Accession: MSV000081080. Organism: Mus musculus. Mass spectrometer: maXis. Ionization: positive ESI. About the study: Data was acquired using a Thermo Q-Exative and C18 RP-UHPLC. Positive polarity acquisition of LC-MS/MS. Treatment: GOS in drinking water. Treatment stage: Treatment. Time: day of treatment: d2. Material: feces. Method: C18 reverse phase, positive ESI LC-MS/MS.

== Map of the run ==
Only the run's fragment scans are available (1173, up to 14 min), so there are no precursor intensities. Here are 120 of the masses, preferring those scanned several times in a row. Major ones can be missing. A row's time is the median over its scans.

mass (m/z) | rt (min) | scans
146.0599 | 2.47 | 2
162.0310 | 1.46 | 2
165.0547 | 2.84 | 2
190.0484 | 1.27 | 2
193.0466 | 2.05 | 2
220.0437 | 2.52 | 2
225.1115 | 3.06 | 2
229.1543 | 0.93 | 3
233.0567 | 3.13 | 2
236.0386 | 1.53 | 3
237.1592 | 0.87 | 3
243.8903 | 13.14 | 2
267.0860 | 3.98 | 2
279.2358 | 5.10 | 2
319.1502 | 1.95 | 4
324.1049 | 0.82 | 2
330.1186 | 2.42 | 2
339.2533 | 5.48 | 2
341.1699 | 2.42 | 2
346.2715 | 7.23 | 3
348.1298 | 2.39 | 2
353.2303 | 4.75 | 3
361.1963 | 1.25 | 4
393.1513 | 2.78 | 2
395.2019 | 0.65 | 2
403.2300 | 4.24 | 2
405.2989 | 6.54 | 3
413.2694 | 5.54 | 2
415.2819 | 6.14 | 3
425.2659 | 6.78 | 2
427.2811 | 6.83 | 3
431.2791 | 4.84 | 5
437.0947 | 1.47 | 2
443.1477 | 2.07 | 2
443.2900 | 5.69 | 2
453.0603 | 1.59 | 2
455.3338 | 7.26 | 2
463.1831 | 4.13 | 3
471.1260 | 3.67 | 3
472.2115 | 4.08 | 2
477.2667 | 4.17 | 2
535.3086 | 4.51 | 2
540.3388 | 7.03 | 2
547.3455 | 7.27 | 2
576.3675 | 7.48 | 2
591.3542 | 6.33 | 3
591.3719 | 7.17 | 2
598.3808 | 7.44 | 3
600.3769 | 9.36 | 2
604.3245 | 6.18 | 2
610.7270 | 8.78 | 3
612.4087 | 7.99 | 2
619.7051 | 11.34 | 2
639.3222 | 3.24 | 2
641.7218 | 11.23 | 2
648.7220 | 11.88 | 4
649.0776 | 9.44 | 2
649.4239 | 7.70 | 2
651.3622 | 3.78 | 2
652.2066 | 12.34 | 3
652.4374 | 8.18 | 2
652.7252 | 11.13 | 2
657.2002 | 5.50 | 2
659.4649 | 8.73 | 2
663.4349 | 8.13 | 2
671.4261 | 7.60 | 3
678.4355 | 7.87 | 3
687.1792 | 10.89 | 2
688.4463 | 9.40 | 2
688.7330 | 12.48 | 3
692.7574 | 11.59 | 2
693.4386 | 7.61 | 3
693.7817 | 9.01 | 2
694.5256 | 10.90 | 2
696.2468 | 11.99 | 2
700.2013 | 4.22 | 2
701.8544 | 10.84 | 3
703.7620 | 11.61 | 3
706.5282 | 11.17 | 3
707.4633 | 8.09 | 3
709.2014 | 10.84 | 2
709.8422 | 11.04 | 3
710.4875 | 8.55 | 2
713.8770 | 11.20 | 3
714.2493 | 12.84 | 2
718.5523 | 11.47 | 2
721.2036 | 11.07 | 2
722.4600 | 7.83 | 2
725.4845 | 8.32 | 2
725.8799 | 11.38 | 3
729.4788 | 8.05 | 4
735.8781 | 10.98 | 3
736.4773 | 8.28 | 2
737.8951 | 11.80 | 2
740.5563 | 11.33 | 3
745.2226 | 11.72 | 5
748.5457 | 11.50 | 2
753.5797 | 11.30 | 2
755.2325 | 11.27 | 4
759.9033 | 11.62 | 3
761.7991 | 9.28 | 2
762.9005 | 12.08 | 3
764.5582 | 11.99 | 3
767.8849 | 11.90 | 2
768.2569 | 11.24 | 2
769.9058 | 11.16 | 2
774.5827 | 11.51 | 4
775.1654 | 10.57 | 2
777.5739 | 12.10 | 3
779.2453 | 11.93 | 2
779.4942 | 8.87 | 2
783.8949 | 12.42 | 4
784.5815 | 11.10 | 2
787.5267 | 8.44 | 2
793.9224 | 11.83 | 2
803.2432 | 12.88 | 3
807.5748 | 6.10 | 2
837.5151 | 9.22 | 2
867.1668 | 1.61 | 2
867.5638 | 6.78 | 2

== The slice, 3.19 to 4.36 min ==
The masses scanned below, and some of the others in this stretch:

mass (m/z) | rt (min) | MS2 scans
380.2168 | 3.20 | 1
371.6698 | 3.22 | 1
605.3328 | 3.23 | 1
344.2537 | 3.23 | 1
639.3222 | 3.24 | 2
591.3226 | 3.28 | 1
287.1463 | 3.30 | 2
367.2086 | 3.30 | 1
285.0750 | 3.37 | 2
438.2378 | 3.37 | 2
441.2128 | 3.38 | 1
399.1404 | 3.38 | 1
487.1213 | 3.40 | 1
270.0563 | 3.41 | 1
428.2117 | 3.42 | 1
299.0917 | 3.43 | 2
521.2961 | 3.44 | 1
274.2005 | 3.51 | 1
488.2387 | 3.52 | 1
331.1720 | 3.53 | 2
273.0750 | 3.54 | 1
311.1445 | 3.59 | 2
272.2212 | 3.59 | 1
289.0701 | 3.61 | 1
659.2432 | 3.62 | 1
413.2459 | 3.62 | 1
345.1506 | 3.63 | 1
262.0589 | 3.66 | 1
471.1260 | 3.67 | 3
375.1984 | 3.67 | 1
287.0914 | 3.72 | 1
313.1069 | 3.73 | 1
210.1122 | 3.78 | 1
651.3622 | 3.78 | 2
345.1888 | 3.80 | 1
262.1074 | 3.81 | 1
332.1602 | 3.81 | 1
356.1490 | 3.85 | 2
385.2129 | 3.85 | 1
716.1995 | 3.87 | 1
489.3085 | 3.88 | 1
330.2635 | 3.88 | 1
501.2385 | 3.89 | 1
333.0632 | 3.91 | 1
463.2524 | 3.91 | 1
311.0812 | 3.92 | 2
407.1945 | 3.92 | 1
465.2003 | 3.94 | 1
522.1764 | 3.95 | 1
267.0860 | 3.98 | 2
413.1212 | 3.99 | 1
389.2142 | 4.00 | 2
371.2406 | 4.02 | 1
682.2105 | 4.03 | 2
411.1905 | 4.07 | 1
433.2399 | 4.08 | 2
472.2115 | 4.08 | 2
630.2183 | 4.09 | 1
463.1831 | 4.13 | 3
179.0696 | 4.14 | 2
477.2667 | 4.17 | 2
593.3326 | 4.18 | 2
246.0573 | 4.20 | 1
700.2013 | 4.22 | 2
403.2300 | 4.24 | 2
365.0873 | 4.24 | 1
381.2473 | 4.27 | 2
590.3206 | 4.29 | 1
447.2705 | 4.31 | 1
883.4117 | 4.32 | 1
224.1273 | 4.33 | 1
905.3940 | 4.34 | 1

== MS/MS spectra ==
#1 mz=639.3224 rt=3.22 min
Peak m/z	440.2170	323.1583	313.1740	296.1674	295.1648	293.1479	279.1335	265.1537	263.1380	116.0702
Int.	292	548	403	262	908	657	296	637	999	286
Ion formula probably C30H47N4O11+. (p = 0.64).
Ranked candidates for C30H46N4O11 [M+H]+:
- 14% CC(C)CC(NC(=O)C(NCC(=O)C(O)C(O)C(O)CO)C(C)O)C(=O)NC(Cc1ccccc1)C(=O)N1CCCC1C(=O)O (in silico)
- 86% other
Peak assignments:
- m/z 116.0702 C5H10NO2+
- m/z 263.1380 C14H19N2O3+
- m/z 265.1537 C14H21N2O3+
- m/z 279.1335 C14H19N2O4+
- m/z 293.1479 C15H21N2O4+
- m/z 295.1648 C15H23N2O4+
- m/z 313.1740 C15H25N2O5+
- m/z 323.1583 C16H23N2O5+

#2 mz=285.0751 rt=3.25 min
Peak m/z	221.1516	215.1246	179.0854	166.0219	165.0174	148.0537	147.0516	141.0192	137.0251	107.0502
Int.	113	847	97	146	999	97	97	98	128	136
Ion formula probably C16H13O5+. Much of the strong signal is not assigned to this ion.

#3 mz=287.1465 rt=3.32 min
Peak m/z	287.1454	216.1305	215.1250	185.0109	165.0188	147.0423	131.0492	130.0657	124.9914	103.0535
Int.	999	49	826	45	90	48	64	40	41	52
Ion formula probably C12H24NaO6+. (p = 0.52).
Peak assignments:
- m/z 103.0535 C8H7+
- m/z 131.0492 C9H7O+
- m/z 215.1250 C9H20NaO4+
- m/z 287.1454 C12H24NaO6+ (precursor)

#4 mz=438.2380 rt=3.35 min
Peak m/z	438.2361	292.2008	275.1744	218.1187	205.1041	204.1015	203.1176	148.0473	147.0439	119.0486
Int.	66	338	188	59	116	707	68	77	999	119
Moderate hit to Dicoumaroyl Spermidine, O=C(C=Cc1ccc(O)cc1)NCCCCNCCCNC(=O)C=Cc1ccc(O)cc1; C25H31N3O4 as [M+H]+. The formula is firmer than the structure. (Benzenoids / Benzene and substituted derivatives).
Peak assignments:
- m/z 119.0486 C8H7O+
- m/z 147.0439 C9H7O2+
- m/z 203.1176 C12H15N2O+
- m/z 204.1015 C12H14NO2+
- m/z 275.1744 C16H23N2O2+
- m/z 292.2008 C16H26N3O2+
- m/z 438.2361 C25H32N3O4+ (precursor)

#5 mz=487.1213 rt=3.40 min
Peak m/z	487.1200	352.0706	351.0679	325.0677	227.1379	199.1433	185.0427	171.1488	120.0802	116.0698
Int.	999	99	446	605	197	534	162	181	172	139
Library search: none. No formula scored well. Neutral losses: C6H10O5 to 325.0677. Fragments with one fitting formula: 120.0802 C8H10N+, 116.0698 C5H10NO2+. Often a marker: 120.0802 (phenylalanine immonium); isomers are possible.

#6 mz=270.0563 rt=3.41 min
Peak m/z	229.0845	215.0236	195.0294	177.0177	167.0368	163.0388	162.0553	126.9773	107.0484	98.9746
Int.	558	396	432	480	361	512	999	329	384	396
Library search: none. No formula scored well.

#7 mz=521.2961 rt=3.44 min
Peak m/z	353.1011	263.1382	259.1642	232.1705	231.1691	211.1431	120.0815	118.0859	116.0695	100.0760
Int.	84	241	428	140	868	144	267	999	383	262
Likely formula C26H40N4O7 ([M+H]+, ion C26H41N4O7+). (p = 0.94). Likely class: Carboxylic acids and derivatives.
Peak assignments:
- m/z 100.0760 C5H10NO+
- m/z 118.0859 C5H12NO2+
- m/z 120.0815 C8H10N+
- m/z 211.1431 C11H19N2O2+
- m/z 231.1691 C11H23N2O3+
- m/z 259.1642 C12H23N2O4+
- m/z 263.1382 C14H19N2O3+

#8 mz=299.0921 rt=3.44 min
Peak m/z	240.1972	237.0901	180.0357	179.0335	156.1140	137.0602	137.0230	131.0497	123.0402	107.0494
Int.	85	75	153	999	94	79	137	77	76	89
Composition C17H15O5+; not identified further. (p = 0.94).
Peak assignments:
- m/z 107.0494 C7H7O+
- m/z 131.0497 C9H7O+
- m/z 137.0230 C7H5O3+
- m/z 137.0602 C8H9O2+
- m/z 179.0335 C9H7O4+
- m/z 237.0901 C16H13O2+

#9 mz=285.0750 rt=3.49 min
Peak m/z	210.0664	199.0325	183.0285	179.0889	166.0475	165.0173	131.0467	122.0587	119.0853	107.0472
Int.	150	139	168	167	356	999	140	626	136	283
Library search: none. No formula scored well. Fragments with one fitting formula: 119.0853 C9H11+.

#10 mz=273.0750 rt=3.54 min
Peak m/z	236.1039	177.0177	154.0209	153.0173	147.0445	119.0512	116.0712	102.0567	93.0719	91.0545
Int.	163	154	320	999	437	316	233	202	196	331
Composition C15H13O5+; not identified further. Much of the strong signal is not assigned to this ion.

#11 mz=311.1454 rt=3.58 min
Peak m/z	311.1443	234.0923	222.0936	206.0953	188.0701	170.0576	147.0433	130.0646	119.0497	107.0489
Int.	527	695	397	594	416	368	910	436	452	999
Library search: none. No formula scored well. Fragments with one fitting formula: 130.0646 C9H8N+. Often a marker: 130.0646 (indole methylene); isomers are possible.

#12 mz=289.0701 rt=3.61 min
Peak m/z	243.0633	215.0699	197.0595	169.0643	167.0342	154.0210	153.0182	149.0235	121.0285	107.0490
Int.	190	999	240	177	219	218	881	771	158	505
Dihydrokaempferol, C15H12O6, [M+H]+, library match (level 2). SMILES O=C1c2c(O)cc(O)cc2OC(c2ccc(O)cc2)C1O. Belongs to Flavonoids.
Peak assignments:
- m/z 107.0490 C7H7O+
- m/z 121.0285 C7H5O2+
- m/z 149.0235 C8H5O3+
- m/z 153.0182 C7H5O4+
- m/z 167.0342 C8H7O4+
- m/z 169.0643 C12H9O+
- m/z 197.0595 C13H9O2+
- m/z 215.0699 C13H11O3+

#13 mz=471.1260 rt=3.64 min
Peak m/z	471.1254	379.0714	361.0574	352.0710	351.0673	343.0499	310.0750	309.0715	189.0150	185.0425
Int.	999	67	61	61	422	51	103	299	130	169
Likely formula C22H24O10 ([M+Na]+, ion C22H24NaO10+). (p = 0.84). Likely class: Flavonoids.
Ranked candidates for C22H24O10 [M+Na]+:
- 47% Sakuranin, COc1cc2c(c(OC3OC(CO)C(O)C(O)C3O)c1)C(=O)CC(c1ccc(O)cc1)O2
- 7% COc1cc(OC2OC(CO)C(O)C(O)C2O)c2c(O)c3c(cc2c1)CC(C)=COC3=O
- 4% Puddumin A, COc1cc(OC2OC(CO)C(O)C(O)C2O)cc2c1C(=O)CC(c1ccc(O)cc1)O2
- 42% other
Peak assignments:
- m/z 185.0425 C6H10NaO5+
- m/z 189.0150 C8H6NaO4+
- m/z 309.0715 C16H14NaO5+
- m/z 351.0673 C14H16NaO9+
- m/z 471.1254 C22H24NaO10+ (precursor)

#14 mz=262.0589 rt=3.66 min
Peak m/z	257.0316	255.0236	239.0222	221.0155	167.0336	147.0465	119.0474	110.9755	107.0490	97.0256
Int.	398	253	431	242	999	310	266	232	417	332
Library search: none. No formula scored well.

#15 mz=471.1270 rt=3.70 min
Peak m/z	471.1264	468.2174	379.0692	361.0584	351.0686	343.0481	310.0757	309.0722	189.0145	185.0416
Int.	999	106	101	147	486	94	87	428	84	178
Likely formula C22H24O10 ([M+Na]+, ion C22H24NaO10+). (p = 0.96). Likely class: Flavonoids.
Ranked candidates for C22H24O10 [M+Na]+:
- 48% Sakuranin, COc1cc2c(c(OC3OC(CO)C(O)C(O)C3O)c1)C(=O)CC(c1ccc(O)cc1)O2
- 9% COc1cc(OC2OC(CO)C(O)C(O)C2O)cc(O)c1C(=O)C=Cc1ccc(O)cc1
- 6% Puddumin A, COc1cc(OC2OC(CO)C(O)C(O)C2O)cc2c1C(=O)CC(c1ccc(O)cc1)O2
- 5% COc1cc2c(cc1OC1OC(CO)C(O)C(O)C1O)C(=O)CC(c1ccc(O)cc1)O2
- 5% Cc1cc(OC2OC(CO)C(O)C(O)C2O)c2c(c1O)C(=O)CC(c1ccc(O)cc1)O2
- 27% other
Peak assignments:
- m/z 185.0416 C6H10NaO5+
- m/z 309.0722 C16H14NaO5+
- m/z 351.0686 C14H16NaO9+
- m/z 471.1264 C22H24NaO10+ (precursor)

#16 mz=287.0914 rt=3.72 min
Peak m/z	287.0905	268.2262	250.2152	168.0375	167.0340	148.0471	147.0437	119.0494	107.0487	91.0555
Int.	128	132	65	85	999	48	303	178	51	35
[M+H]+ of Sakuranetin (C16H14O5); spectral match. c1cc(O)ccc1C1CC(=O)c2c(O)cc(OC)cc2O1 A positional isomer or stereoisomer could give the same spectrum. Class: Phenylpropanoids and polyketides > Flavonoids.
Peak assignments:
- m/z 107.0487 C7H7O+
- m/z 119.0494 C8H7O+
- m/z 147.0437 C9H7O2+
- m/z 167.0340 C8H7O4+
- m/z 287.0905 C16H15O5+ (precursor)

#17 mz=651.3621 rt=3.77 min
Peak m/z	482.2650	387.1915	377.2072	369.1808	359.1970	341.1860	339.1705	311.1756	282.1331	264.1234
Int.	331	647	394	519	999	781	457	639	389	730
Likely formula C32H50N4O10 ([M+H]+, ion C32H51N4O10+). (p = 0.94). Likely class: Carboxylic acids and derivatives.
Ranked candidates for C32H50N4O10 [M+H]+:
- 18% CC(C)CC(NC(=O)C(Cc1ccccc1)NCC(=O)C(O)C(O)C(O)CO)C(=O)NC(CC(C)C)C(=O)N1CCCC1C(=O)O (in silico)
- 82% other
Peak assignments:
- m/z 264.1234 C14H18NO4+
- m/z 282.1331 C14H20NO5+
- m/z 311.1756 C19H23N2O2+
- m/z 339.1705 C20H23N2O3+
- m/z 341.1860 C20H25N2O3+
- m/z 359.1970 C20H27N2O4+
- m/z 369.1808 C21H25N2O4+
- m/z 377.2072 C20H29N2O5+
- m/z 387.1915 C21H27N2O5+
- m/z 482.2650 C29H38O6+•

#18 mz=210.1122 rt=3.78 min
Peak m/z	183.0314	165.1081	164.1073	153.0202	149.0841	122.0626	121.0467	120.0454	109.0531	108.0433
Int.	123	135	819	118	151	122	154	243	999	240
Likely formula C11H15NO3 ([M+H]+, ion C11H16NO3+).

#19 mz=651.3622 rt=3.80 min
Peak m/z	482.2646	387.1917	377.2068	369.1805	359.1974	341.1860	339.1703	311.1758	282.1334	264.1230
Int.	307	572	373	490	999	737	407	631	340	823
Likely formula C32H50N4O10 ([M+H]+, ion C32H51N4O10+). (p = 0.94). Likely class: Carboxylic acids and derivatives.
Ranked candidates for C32H50N4O10 [M+H]+:
- 18% CC(C)CC(NC(=O)C(Cc1ccccc1)NCC(=O)C(O)C(O)C(O)CO)C(=O)NC(CC(C)C)C(=O)N1CCCC1C(=O)O (in silico)
- 82% other
Peak assignments:
- m/z 264.1230 C14H18NO4+
- m/z 282.1334 C14H20NO5+
- m/z 311.1758 C19H23N2O2+
- m/z 339.1703 C20H23N2O3+
- m/z 341.1860 C20H25N2O3+
- m/z 359.1974 C20H27N2O4+
- m/z 369.1805 C21H25N2O4+
- m/z 377.2068 C20H29N2O5+
- m/z 387.1917 C21H27N2O5+

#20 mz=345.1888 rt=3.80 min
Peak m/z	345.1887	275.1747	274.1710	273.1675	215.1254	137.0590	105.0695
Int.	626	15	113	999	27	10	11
Likely formula C15H30O7 ([M+Na]+, ion C15H30NaO7+). (p = 0.98).
Ranked candidates for C15H30O7 [M+Na]+:
- 22% CC(O)COC(C)COC(C)COC(C)COCCC(=O)O
- 12% CC(O)COC(C)COC(C)COC(C)COC(C)C(=O)O (in silico)
- 7% CCCCOCCOCCOCCOCCOCCC(=O)O
- 59% other
Peak assignments:
- m/z 273.1675 C12H26NaO5+
- m/z 345.1887 C15H30NaO7+ (precursor)

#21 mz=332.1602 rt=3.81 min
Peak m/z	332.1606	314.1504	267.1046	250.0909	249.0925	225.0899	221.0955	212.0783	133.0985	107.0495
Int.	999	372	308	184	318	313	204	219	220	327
Ion formula probably C17H22N3O4+. (p = 0.52).
Peak assignments:
- m/z 107.0495 C7H7O+
- m/z 212.0783 C9H12N2O4+•
- m/z 221.0955 C16H13O+
- m/z 225.0899 C15H13O2+
- m/z 314.1504 C17H20N3O3+
- m/z 332.1606 C17H22N3O4+ (precursor)

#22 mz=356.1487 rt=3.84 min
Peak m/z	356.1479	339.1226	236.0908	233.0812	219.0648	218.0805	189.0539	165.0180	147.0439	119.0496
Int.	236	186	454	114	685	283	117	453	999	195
Composition C20H22NO5+; not identified further. (p = 1.00).
Peak assignments:
- m/z 119.0496 C8H7O+
- m/z 147.0439 C9H7O2+
- m/z 165.0180 C8H5O4+
- m/z 189.0539 C11H9O3+
- m/z 218.0805 C12H12NO3+
- m/z 219.0648 C12H11O4+
- m/z 233.0812 C13H13O4+
- m/z 236.0908 C12H14NO4+
- m/z 339.1226 C20H19O5+
- m/z 356.1479 C20H22NO5+ (precursor)

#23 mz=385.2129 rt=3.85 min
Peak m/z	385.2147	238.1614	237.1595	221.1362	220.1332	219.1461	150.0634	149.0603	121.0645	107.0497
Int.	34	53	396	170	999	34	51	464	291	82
Composition C22H29N2O4+; not identified further. (p = 0.99).
Peak assignments:
- m/z 107.0497 C7H7O+
- m/z 121.0645 C8H9O+
- m/z 149.0603 C9H9O2+
- m/z 220.1332 C13H18NO2+
- m/z 237.1595 C13H21N2O2+
- m/z 385.2147 C22H29N2O4+ (precursor)

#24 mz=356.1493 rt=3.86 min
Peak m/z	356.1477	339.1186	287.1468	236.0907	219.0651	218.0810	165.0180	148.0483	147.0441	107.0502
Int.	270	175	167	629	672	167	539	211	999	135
Likely formula C20H21NO5 ([M+H]+, ion C20H22NO5+). (p = 0.95).
Ranked candidates for C20H21NO5 [M+H]+:
- 41% O=C1CC(c2ccc(O)cc2)Oc2cc(O)c(C3CCCCN3)c(O)c21
- 59% other
Peak assignments:
- m/z 147.0441 C9H7O2+
- m/z 165.0180 C8H5O4+
- m/z 218.0810 C12H12NO3+
- m/z 219.0651 C12H11O4+
- m/z 236.0907 C12H14NO4+
- m/z 356.1477 C20H22NO5+ (precursor)

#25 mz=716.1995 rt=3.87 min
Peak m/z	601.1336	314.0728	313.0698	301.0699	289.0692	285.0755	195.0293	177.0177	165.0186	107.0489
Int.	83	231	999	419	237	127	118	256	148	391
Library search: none. Candidate ion formulas, none certain: C38H35KN3O9+ 0.08.

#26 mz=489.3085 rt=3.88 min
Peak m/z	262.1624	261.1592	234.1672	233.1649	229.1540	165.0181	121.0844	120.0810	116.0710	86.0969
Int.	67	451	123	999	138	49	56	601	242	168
Composition C26H41N4O5+; not identified further. (p = 1.00). Likely class: Polypeptides.
Peak assignments:
- m/z 86.0969 C5H12N+
- m/z 116.0710 C5H10NO2+
- m/z 120.0810 C8H10N+
- m/z 165.0181 C8H5O4+
- m/z 229.1540 C11H21N2O3+
- m/z 233.1649 C14H21N2O+
- m/z 261.1592 C15H21N2O2+

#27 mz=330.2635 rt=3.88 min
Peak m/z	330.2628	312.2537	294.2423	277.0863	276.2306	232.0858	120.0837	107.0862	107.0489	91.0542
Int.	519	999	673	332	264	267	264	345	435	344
Composition C18H36NO4+; not identified further.

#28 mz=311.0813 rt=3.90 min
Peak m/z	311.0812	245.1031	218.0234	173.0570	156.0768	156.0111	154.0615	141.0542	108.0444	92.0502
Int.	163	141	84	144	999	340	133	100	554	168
Likely Sulfadimethoxine, COc1cc(NS(=O)(=O)c2ccc(N)cc2)nc(OC)n1 (C12H14N4O4S, [M+H]+). (p = 0.78). Likely class: Benzene and substituted derivatives.
Ranked candidates for C12H14N4O4S [M+H]+:
- 78% Sulfadimethoxine, COc1cc(NS(=O)(=O)c2ccc(N)cc2)nc(OC)n1
- 9% sulphamoprine, COc1cc(OC)nc(NS(=O)(=O)c2ccc(N)cc2)n1
- 5% Sulfadoxine, COc1ncnc(NS(=O)(=O)c2ccc(N)cc2)c1OC
- 8% other
Peak assignments:
- m/z 92.0502 C6H6N+ from *c1ccc(N)cc1
- m/z 108.0444 C6H6NO+
- m/z 141.0542 C7H9O3+
- m/z 154.0615 C6H8N3O2+ from *Nc1cc(OC)nc(OC)n1
- m/z 156.0111 C6H6NO2S+ from *S(=O)(=O)c1ccc(N)cc1
- m/z 156.0768 C6H10N3O2+ from *Nc1cc(OC)nc(OC)n1
- m/z 218.0234 C6H8N3O4S+ from *S(=O)(=O)Nc1cc(OC)nc(OC)n1
- m/z 245.1031 C12H13N4O2+
- m/z 311.0812 C12H15N4O4S+ (precursor)

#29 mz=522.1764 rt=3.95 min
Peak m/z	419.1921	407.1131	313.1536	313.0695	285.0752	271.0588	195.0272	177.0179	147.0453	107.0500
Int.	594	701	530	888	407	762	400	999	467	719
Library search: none. No formula scored well. Fragments with one fitting formula: 107.0500 C7H7O+.

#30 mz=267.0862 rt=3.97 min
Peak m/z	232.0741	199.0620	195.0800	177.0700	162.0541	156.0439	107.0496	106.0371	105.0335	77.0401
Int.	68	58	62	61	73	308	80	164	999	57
Likely formula C13H14O6 ([M+H]+, ion C13H15O6+). (p = 0.76).
Peak assignments:
- m/z 105.0335 C7H5O+
- m/z 107.0496 C7H7O+

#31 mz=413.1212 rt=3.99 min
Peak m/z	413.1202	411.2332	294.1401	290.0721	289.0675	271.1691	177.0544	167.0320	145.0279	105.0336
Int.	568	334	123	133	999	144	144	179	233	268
Tentatively populin, O=C(OCC1OC(Oc2ccccc2CO)C(O)C(O)C1O)c1ccccc1 or a related isomer (C20H22O8, [M+Na]+). (p = 0.58).
Ranked candidates for C20H22O8 [M+Na]+:
- 31% populin, O=C(OCC1OC(Oc2ccccc2CO)C(O)C(O)C1O)c1ccccc1
- 7% 3'-benzoylsalicin, O=C(OC1C(O)C(CO)OC(Oc2ccccc2CO)C1O)c1ccccc1
- 62% other
Peak assignments:
- m/z 105.0336 C7H5O+
- m/z 145.0279 C9H5O2+
- m/z 167.0320 C6H8NaO4+
- m/z 177.0544 C10H9O3+
- m/z 289.0675 C13H14NaO6+
- m/z 413.1202 C20H22NaO8+ (precursor)

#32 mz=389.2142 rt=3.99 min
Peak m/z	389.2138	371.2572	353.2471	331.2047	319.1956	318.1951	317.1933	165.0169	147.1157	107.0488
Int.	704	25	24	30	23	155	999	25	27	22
Ion formula probably C17H34NaO8+. (p = 0.80).
Ranked candidates for C17H34O8 [M+Na]+:
- 37% CCCCOCCOCCOCCOCCOCCOCCC(=O)O
- 63% other
Peak assignments:
- m/z 317.1933 C14H30NaO6+
- m/z 389.2138 C17H34NaO8+ (precursor)

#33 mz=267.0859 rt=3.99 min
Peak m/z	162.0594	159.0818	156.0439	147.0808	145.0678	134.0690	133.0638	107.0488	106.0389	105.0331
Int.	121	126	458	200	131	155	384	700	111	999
Composition C13H15O6+; not identified further. (p = 0.96).
Peak assignments:
- m/z 105.0331 C7H5O+
- m/z 107.0488 C7H7O+
- m/z 133.0638 C9H9O+
- m/z 147.0808 C10H11O+

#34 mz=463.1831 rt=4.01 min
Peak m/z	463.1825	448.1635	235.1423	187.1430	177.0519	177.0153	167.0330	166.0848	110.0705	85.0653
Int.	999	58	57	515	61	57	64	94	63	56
Tentatively Diferuloyl putrescine, COc1cc(C=CC(=O)NCCCCNC(=O)C=Cc2ccc(O)c(OC)c2)ccc1O or a related isomer (C24H28N2O6, [M+Na]+). Another ion of the same compound would help confirm this. (p = 0.61).
Peak assignments:
- m/z 85.0653 C5H9O+
- m/z 167.0330 C8H7O4+
- m/z 177.0153 C7H6NaO4+
- m/z 177.0519 C8H10NaO3+
- m/z 187.1430 C9H19N2O2+
- m/z 235.1423 C11H20N2NaO2+
- m/z 463.1825 C24H28N2NaO6+ (precursor)

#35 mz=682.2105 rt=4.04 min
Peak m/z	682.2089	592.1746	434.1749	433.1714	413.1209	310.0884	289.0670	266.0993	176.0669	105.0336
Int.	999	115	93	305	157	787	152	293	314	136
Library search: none. Candidate ion formulas, none certain: C32H37NNaO14+ 0.17.

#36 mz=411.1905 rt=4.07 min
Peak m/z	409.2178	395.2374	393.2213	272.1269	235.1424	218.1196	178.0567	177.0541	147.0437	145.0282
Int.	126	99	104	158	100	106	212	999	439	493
Likely formula C23H26N2O5 ([M+H]+, ion C23H27N2O5+). (p = 0.93). Likely class: Cinnamic acids and derivatives.
Ranked candidates for C23H26N2O5 [M+H]+:
- 40% COc1cc(C=CC(=O)NCCCCNC(=O)C=Cc2ccc(O)cc2)ccc1O
- 6% Coumaroyl feruloylputrescine, COc1cc(C=CC(=O)N(CCCCN)C(=O)C=Cc2ccc(O)cc2)ccc1O
- 54% other
Peak assignments:
- m/z 145.0282 C9H5O2+
- m/z 147.0437 C9H7O2+
- m/z 177.0541 C10H9O3+
- m/z 272.1269 C16H18NO3+

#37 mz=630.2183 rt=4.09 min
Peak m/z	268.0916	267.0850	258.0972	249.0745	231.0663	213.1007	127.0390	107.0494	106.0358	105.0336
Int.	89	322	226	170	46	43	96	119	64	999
Ion formula probably C31H36NO13+. (p = 0.54).
Peak assignments:
- m/z 105.0336 C7H5O+
- m/z 107.0494 C7H7O+
- m/z 127.0390 C6H7O3+
- m/z 231.0663 C13H11O4+
- m/z 249.0745 C13H13O5+
- m/z 258.0972 C11H16NO6+
- m/z 267.0850 C13H15O6+

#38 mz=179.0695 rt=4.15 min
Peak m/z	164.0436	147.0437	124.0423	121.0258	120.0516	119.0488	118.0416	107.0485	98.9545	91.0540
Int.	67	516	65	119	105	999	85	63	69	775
Likely formula C10H10O3 ([M+H]+, ion C10H11O3+). (p = 0.78).
Ranked candidates for C10H10O3 [M+H]+:
- 29% Methyl 4-hydroxycinnamate, COC(=O)C=Cc1ccc(O)cc1
- 4% methyl 3-(oxepin-4-yl)prop-2-enoate, COC(=O)C=CC1=CC=COC=C1
- 67% other
Peak assignments:
- m/z 91.0540 C7H7+
- m/z 107.0485 C7H7O+
- m/z 119.0488 C8H7O+
- m/z 147.0437 C9H7O2+

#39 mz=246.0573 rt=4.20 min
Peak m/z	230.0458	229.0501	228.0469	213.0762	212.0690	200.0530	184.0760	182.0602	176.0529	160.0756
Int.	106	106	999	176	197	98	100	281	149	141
Likely formula C13H11NO2S ([M+H]+, ion C13H12NO2S+). (p = 0.94).
Peak assignments:
- m/z 160.0756 C10H10NO+
- m/z 176.0529 C10H10NS+
- m/z 182.0602 C12H8NO+
- m/z 184.0760 C12H10NO+
- m/z 200.0530 C12H10NS+
- m/z 228.0469 C13H10NOS+

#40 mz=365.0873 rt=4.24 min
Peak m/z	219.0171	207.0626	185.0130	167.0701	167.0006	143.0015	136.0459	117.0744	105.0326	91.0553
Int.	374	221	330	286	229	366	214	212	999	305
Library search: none. No formula scored well.

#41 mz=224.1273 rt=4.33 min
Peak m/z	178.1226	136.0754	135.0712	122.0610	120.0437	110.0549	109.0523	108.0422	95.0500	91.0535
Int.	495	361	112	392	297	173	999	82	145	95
Composition C12H18NO3+; not identified further. (p = 0.96).
Peak assignments:
- m/z 91.0535 C7H7+
- m/z 95.0500 C6H7O+
- m/z 109.0523 C6H7NO+•
- m/z 120.0437 C7H6NO+
- m/z 136.0754 C8H10NO+
- m/z 178.1226 C11H16NO+

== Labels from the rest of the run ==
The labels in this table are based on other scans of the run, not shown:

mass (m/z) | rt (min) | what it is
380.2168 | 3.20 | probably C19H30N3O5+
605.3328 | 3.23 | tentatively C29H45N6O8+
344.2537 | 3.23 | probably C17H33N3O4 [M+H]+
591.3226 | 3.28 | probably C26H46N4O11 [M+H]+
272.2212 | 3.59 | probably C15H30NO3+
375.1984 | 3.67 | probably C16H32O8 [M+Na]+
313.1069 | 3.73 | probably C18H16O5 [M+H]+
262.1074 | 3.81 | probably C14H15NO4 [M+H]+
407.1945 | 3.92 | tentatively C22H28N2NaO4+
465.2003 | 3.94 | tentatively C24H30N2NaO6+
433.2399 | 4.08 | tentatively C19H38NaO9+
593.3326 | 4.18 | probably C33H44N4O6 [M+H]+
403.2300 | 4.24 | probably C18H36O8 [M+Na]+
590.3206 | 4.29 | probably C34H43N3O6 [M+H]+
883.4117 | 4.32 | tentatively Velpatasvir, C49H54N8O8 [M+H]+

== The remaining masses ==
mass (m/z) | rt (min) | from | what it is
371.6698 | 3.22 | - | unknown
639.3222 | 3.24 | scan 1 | tentatively C30H47N4O11+
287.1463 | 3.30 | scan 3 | tentatively C12H24NaO6+
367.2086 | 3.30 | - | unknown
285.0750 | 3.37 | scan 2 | tentatively C16H13O5+ (the spectrum may be mixed)
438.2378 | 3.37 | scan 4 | tentatively Dicoumaroyl Spermidine or an isomer, C25H31N3O4 [M+H]+
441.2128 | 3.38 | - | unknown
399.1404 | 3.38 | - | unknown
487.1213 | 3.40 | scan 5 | unknown
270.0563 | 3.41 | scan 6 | unknown
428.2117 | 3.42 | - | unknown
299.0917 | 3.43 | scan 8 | C17H15O5+
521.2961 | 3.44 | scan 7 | probably C26H40N4O7 [M+H]+
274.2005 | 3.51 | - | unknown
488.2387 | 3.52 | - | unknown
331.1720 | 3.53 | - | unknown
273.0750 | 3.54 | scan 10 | probably C15H13O5+ (the spectrum may be mixed)
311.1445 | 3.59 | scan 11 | unknown
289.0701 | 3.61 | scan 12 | putatively Dihydrokaempferol, C15H12O6 [M+H]+
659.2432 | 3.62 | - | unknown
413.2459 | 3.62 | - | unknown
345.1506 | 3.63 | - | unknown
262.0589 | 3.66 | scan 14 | unknown
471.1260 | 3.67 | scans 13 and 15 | probably C22H24O10 [M+Na]+
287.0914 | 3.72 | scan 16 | putatively Sakuranetin, C16H14O5 [M+H]+
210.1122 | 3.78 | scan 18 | probably C11H15NO3 [M+H]+
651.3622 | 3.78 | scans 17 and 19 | probably C32H50N4O10 [M+H]+
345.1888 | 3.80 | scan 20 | probably C15H30O7 [M+Na]+
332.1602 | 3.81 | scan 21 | tentatively C17H22N3O4+
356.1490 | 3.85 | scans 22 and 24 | probably C20H21NO5 [M+H]+
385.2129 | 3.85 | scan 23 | C22H29N2O4+
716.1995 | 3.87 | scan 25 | unknown
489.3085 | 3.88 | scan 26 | C26H41N4O5+
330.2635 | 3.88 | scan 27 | probably C18H36NO4+
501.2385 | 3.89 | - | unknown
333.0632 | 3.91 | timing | probably [M+Na]+ of the molecule that gives 311.0812 (likely Sulfadimethoxine), often an added standard
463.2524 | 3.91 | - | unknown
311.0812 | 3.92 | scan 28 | likely Sulfadimethoxine, C12H14N4O4S [M+H]+, often an added standard
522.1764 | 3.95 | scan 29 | unknown
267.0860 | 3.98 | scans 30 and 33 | probably C13H14O6 [M+H]+
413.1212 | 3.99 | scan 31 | tentatively populin or an isomer, C20H22O8 [M+Na]+
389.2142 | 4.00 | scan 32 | tentatively C17H34NaO8+
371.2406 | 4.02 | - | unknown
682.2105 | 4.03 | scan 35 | unknown
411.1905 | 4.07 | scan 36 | probably C23H26N2O5 [M+H]+
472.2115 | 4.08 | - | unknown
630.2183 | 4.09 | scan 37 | tentatively C31H36NO13+
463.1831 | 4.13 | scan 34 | tentatively Diferuloyl putrescine or an isomer, C24H28N2O6 [M+Na]+
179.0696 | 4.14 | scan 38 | probably C10H10O3 [M+H]+
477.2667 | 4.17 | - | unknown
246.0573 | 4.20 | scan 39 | probably C13H11NO2S [M+H]+
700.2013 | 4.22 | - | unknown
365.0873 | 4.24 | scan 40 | unknown
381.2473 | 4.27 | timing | probably [M+H]+ of the molecule that gives 403.2300 (C18H36O8)
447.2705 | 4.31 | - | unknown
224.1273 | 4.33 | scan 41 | C12H18NO3+
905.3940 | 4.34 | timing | probably [M+Na]+ of the molecule that gives 883.4117 (tentatively Velpatasvir)

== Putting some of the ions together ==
- At 3.92 min, 2 masses probably come from one molecule, likely Sulfadimethoxine (C12H14N4O4S), often an added standard: 311.0812 [M+H]+ and 333.0632 [M+Na]+.
- At 4.24 min, 2 masses probably come from one molecule, C18H36O8: 403.2300 [M+Na]+ and 381.2473 [M+H]+.
- At 4.32 min, 2 masses probably come from one molecule, tentatively Velpatasvir (C49H54N8O8): 883.4117 [M+H]+ and 905.3940 [M+Na]+.